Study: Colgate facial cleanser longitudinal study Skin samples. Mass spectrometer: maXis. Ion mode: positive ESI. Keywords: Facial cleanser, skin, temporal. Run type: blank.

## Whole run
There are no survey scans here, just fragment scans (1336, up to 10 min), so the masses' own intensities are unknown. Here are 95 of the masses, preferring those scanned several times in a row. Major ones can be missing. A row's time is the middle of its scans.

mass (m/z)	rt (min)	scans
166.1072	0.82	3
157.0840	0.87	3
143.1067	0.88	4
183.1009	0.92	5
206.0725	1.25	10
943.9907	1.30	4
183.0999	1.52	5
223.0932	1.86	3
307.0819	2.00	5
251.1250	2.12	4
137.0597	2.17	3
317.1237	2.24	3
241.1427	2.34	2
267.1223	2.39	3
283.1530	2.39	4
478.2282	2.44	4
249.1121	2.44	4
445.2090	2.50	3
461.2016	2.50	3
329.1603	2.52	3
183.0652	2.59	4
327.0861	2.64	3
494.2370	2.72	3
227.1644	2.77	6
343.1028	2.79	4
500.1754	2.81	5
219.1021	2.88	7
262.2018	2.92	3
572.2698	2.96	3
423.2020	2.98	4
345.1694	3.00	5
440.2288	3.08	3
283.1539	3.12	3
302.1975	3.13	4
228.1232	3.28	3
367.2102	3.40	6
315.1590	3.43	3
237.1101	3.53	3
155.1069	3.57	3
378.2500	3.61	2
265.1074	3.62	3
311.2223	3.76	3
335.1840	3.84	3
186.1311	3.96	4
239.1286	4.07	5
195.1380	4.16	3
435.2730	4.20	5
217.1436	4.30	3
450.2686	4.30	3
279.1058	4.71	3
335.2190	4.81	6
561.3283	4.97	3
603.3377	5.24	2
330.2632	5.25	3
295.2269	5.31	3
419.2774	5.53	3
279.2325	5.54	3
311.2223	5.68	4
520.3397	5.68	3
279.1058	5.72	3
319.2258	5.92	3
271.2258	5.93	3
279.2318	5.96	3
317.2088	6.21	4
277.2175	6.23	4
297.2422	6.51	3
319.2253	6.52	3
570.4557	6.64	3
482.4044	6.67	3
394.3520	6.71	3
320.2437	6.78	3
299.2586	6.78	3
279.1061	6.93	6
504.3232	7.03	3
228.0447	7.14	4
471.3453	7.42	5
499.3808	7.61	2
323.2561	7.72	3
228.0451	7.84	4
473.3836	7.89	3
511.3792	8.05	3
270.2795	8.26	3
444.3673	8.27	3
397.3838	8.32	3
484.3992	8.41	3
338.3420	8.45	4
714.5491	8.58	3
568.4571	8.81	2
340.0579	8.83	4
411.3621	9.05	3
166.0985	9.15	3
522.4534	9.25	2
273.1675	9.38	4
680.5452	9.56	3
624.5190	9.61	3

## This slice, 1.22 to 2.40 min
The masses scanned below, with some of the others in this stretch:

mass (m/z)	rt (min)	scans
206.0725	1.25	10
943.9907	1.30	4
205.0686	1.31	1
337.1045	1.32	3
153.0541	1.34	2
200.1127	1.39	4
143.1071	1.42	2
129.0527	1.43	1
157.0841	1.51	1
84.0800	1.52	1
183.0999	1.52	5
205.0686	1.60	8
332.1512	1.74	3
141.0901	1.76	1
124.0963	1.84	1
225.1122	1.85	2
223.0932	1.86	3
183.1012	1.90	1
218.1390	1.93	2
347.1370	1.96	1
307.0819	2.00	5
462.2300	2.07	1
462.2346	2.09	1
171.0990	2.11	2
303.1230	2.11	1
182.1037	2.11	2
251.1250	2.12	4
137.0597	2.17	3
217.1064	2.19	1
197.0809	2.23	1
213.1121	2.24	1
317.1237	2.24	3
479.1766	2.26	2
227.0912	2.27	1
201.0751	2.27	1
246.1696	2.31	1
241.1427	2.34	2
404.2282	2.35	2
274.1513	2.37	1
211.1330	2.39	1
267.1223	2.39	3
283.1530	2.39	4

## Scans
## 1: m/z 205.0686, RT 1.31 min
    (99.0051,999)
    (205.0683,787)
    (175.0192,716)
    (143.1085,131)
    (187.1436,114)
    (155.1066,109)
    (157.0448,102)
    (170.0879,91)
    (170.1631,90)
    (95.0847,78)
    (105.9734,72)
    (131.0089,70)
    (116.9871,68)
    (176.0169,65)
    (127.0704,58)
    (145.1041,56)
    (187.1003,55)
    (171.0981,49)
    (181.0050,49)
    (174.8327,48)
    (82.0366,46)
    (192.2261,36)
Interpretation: Ion formula probably C6H14NaO6+. This scan alone may not settle the call.

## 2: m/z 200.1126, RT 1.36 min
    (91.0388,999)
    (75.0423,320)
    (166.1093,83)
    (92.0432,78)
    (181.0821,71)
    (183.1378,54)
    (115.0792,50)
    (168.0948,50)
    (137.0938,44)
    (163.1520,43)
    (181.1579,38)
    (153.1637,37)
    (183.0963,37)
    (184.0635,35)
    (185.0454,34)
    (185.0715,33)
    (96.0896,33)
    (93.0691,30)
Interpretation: C6H18NO6+; most likely C6H14O6 as [M+NH4]+. No structure assigned. This scan alone may not settle the call. Estimated probability 0.88.
Peaks:
91.0388 C3H7O3+
Structure candidates for C6H14O6 [M+NH4]+, most likely first:
2-hydroperoxy-2-(2-hydroperoxypropan-2-ylperoxy)propane, CC(C)(OO)OOC(C)(C)OO (0.10)
1-hydroperoxy-1-(1-hydroperoxypropylperoxy)propane, CCC(OO)OOC(CC)OO (0.09)
dimethoxymethylperoxy(dimethoxy)methane, COC(OC)OOC(OC)OC (0.06)
OOCCCOOCCCOO (in silico) (0.03)
not listed (0.72)

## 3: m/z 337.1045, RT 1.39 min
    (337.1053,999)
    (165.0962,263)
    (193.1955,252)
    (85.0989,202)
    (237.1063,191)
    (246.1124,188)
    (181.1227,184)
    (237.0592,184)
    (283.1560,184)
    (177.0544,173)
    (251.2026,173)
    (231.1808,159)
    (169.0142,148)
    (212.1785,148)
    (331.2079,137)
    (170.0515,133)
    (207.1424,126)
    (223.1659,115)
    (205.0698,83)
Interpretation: Ion formula probably C18H18NaO5+. Another ion of the same compound would help confirm this. Much of the strong signal is not assigned to this ion.

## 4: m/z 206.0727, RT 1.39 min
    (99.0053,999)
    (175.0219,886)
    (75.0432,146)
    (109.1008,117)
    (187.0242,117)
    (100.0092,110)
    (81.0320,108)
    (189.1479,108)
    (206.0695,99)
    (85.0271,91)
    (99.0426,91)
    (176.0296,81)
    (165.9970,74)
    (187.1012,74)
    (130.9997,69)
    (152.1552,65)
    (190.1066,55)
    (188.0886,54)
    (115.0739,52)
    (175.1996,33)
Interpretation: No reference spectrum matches. Formula: undetermined.

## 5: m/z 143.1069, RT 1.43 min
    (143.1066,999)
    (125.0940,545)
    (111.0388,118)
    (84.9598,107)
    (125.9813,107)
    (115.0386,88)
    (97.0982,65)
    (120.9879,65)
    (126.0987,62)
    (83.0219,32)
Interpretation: Composition C8H15O2+; not identified further. This scan alone may not settle the call.

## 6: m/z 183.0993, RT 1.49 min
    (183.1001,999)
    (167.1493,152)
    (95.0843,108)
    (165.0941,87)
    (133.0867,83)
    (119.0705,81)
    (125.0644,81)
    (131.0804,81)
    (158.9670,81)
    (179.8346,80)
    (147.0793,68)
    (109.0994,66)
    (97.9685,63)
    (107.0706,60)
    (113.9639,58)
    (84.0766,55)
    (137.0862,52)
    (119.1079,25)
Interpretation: Ion formula probably C6H11N6O+. This scan alone may not settle the call.

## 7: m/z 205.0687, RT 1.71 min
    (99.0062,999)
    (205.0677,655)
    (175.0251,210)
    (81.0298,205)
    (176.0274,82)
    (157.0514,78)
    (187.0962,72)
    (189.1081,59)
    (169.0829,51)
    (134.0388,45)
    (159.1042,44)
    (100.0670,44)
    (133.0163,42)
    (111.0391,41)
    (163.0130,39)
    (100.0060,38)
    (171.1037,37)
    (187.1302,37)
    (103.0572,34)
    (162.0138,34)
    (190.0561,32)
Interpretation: Ion formula probably C6H14NaO6+. This scan alone may not settle the call. Estimated probability 0.82.
Peaks:
81.0298 C3H6NaO+
205.0677 C6H14NaO6+ (precursor)

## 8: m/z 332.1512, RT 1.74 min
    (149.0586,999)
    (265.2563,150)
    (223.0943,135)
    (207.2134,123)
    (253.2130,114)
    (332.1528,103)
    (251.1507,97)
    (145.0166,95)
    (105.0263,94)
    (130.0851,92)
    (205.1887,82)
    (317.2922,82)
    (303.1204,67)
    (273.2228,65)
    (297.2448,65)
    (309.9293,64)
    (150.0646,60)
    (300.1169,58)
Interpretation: Ion formula probably C18H22NO5+. This scan alone may not settle the call. Estimated probability 0.86.
Peaks:
130.0851 C6H12NO2+
149.0586 C9H9O2+
223.0943 C12H15O4+
303.1204 C17H19O5+ (CH3N lost)

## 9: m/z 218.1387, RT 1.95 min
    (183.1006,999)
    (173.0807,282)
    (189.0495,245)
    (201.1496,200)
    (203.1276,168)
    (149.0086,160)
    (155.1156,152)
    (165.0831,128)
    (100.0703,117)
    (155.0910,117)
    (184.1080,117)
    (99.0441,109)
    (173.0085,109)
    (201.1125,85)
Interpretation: Ion formula probably C10H20NO4+. Estimated probability 0.88.
Peaks:
99.0441 C5H7O2+
173.0807 C8H13O4+ (C2H7N lost)
183.1006 C10H15O3+ (H2O + NH3 lost)
201.1125 C10H17O4+ (NH3 lost)

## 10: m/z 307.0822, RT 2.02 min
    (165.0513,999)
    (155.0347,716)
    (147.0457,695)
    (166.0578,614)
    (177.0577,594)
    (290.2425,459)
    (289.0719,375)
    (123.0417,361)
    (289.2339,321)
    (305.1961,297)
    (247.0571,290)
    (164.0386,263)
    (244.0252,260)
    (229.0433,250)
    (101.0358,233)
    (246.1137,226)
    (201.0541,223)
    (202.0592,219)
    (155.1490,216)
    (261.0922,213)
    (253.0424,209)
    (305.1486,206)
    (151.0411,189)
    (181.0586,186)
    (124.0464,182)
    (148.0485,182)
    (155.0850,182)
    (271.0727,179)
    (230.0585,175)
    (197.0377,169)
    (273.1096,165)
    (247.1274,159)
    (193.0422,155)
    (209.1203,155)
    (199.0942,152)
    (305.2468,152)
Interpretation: Ion formula probably C15H15O7+. This scan alone may not settle the call. Much of the strong signal is not assigned to this ion.

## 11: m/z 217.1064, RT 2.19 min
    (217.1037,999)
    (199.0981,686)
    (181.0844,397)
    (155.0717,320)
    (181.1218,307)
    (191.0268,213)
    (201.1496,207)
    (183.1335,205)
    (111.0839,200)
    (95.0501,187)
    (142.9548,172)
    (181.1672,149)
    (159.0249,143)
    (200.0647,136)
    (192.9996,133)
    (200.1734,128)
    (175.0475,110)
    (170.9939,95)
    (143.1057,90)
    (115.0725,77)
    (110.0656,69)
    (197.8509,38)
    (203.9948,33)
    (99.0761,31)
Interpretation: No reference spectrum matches. Formula: undetermined. Precursor loses 2 H2O to 181.0844, C2H2O3 to 143.1057. By mass alone: 95.0501 C6H7O+.

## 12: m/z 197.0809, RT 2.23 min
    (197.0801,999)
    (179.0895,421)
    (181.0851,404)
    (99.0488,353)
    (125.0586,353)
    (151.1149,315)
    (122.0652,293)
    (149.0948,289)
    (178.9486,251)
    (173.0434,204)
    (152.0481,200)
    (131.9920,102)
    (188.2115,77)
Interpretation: Composition C10H13O4+; not identified further. This scan alone may not settle the call.

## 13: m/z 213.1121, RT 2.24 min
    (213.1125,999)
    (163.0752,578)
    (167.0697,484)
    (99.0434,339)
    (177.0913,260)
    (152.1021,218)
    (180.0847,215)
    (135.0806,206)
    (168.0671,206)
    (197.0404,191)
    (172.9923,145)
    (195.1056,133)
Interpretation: Ion formula probably C11H17O4+. Estimated probability 0.73.
Peaks:
99.0434 C5H7O2+
135.0806 C9H11O+ (C2H6O3 lost)
163.0752 C10H11O2+
167.0697 C9H11O3+ (C2H6O lost)
177.0913 C11H13O2+ (2 H2O lost)
213.1125 C11H17O4+ (precursor)
Structure candidates for C11H16O4 [M+H]+, most likely first:
4-(3-hydroxypropyl)-2,6-dimethoxyphenol, COc1cc(CCCO)cc(OC)c1O (0.42)
CCC1COC(=O)C2(C(=O)OC)CC2C1 (0.03)
not listed (0.55)

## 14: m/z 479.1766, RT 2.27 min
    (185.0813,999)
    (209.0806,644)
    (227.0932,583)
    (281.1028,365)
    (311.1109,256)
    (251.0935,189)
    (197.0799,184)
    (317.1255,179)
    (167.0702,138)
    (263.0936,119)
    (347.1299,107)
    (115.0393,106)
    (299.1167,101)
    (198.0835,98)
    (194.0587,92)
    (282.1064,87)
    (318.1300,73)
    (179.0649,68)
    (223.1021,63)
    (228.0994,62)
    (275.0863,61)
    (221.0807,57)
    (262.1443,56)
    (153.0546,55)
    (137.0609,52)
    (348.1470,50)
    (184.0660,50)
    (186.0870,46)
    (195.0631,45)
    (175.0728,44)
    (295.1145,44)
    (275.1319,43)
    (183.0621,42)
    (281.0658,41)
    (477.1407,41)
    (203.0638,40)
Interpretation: Likely Kelampayoside A, COc1cc(OC2OC(COC3OCC(O)(CO)C3O)C(O)C(O)C2O)cc(OC)c1OC or a close isomer (C20H30O13, [M+H]+). Estimated probability 0.86. Class: Organooxygen compounds.
Peaks:
115.0393 C5H7O3+
153.0546 C8H9O3+
167.0702 C9H11O3+
185.0813 C9H13O4+
197.0799 C10H13O4+
209.0806 C11H13O4+
221.0807 C12H13O4+
281.1028 C14H17O6+
311.1109 C15H19O7+
Structure candidates for C20H30O13 [M+H]+, most likely first:
Kelampayoside A, COc1cc(OC2OC(COC3OCC(O)(CO)C3O)C(O)C(O)C2O)cc(OC)c1OC (0.24)
COc1cc(OC2OC(COC3OCC(O)C(O)C3O)C(O)C(O)C2O)cc(OC)c1OC (0.03)
not listed (0.73)

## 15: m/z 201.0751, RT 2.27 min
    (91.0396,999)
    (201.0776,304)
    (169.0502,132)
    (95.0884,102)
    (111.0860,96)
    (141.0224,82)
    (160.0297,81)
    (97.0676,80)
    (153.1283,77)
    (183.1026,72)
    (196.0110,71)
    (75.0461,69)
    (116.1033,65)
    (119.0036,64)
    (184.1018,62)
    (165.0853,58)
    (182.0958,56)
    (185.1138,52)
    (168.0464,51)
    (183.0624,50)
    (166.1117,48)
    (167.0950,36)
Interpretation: Ion formula probably C9H13O5+. Estimated probability 0.64.
Peaks:
91.0396 C3H7O3+
169.0502 C8H9O4+ (CH4O lost)
201.0776 C9H13O5+ (precursor)

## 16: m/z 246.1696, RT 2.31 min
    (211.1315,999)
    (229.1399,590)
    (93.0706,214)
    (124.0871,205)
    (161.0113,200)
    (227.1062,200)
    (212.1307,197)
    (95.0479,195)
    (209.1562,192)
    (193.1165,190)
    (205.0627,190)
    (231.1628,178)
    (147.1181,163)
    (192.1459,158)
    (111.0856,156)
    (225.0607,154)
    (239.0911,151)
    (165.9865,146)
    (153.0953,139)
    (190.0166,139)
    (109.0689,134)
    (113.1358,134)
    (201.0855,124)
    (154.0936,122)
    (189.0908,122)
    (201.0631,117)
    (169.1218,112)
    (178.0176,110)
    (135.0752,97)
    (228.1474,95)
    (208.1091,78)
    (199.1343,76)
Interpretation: Composition C12H24NO4+; not identified further.

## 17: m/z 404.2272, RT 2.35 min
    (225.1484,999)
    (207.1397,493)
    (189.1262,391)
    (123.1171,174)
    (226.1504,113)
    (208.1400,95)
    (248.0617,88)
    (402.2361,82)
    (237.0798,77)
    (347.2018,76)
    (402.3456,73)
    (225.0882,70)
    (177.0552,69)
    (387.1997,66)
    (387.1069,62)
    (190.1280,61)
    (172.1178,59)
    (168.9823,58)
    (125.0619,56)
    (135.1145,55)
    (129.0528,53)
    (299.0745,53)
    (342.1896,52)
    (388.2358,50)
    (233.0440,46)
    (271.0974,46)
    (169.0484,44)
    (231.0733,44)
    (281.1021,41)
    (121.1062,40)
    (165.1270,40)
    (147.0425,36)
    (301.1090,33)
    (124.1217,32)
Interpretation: Ion formula probably C19H34NO8+. Estimated probability 0.58.
Peaks:
123.1171 C9H15+
165.1270 C11H17O+
169.0484 C8H9O4+
177.0552 C10H9O3+
189.1262 C13H17O+
225.1484 C13H21O3+
342.1896 C17H28NO6+ (C2H6O2 lost)
387.1997 C19H31O8+ (NH3 lost)
Structure candidates for C19H30O8 [M+NH4]+, most likely first:
CC(=O)C=CC12OC1(C)CC(OC1OC(CO)C(O)C(O)C1O)CC2(C)C (0.18)
Sonchuionoside C, CC(=O)C=CC1=C(C)C(O)C(OC2OC(CO)C(O)C(O)C2O)CC1(C)C (0.08)
not listed (0.74)

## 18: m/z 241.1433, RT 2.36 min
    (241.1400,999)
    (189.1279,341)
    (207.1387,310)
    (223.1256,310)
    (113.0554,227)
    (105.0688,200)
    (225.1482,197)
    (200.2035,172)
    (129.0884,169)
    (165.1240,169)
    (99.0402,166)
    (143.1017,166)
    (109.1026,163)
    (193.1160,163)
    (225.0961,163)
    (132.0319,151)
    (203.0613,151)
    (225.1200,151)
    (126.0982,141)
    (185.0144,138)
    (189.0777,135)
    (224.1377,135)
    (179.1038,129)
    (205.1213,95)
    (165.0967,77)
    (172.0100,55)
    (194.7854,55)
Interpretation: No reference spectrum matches. Formula: undetermined. Precursor loses 2 H2O to 205.1213, C5H8O4 to 109.1026.

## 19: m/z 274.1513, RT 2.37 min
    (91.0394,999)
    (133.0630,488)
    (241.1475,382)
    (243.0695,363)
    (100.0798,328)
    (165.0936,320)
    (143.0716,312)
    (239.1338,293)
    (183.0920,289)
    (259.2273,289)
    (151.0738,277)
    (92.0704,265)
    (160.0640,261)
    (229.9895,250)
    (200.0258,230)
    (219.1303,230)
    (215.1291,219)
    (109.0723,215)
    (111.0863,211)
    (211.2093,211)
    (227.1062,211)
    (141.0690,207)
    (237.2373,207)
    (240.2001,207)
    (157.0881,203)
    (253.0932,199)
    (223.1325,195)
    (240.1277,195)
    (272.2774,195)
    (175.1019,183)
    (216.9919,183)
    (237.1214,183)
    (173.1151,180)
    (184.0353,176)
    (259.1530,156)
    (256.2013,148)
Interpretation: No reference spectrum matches. Formula: undetermined. By mass alone: 92.0704 C3H10NO2+.

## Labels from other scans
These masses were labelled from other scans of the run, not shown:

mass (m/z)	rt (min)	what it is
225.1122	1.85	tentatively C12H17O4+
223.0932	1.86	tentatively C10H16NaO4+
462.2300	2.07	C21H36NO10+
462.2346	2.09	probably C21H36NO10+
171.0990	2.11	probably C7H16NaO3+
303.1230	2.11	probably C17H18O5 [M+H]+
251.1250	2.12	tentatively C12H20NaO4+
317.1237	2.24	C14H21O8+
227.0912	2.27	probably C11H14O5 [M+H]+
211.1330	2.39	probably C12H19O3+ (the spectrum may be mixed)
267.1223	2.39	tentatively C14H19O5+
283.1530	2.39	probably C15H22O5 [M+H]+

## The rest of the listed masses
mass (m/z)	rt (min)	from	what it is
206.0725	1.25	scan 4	unassigned
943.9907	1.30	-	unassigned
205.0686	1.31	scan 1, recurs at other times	tentatively C6H14NaO6+ (perhaps background, or a peak's tail)
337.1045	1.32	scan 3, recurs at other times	tentatively C18H18NaO5+ (the spectrum may be mixed) (perhaps background, or a peak's tail)
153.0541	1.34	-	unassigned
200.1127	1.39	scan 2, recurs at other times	probably C6H14O6 [M+NH4]+ (perhaps background, or a peak's tail)
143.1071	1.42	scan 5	probably C8H15O2+
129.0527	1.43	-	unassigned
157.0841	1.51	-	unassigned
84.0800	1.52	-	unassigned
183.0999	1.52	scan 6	tentatively C6H11N6O+
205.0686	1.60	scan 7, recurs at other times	tentatively C6H14NaO6+ (perhaps background, or a peak's tail)
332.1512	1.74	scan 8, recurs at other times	tentatively C18H22NO5+ (perhaps background, or a peak's tail)
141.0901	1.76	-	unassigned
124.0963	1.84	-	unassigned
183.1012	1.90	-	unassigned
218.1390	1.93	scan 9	tentatively C10H20NO4+
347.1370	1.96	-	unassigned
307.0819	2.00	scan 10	tentatively C15H15O7+ (the spectrum may be mixed)
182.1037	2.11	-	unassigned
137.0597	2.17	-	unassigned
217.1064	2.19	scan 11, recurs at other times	unassigned (perhaps background, or a peak's tail)
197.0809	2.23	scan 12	probably C10H13O4+
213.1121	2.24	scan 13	tentatively C11H17O4+
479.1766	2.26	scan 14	likely Kelampayoside A or an isomer, C20H30O13 [M+H]+
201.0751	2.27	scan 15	tentatively C9H13O5+
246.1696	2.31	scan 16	probably C12H24NO4+
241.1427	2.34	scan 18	unassigned
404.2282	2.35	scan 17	tentatively C19H34NO8+
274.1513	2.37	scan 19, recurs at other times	unassigned (perhaps background, or a peak's tail)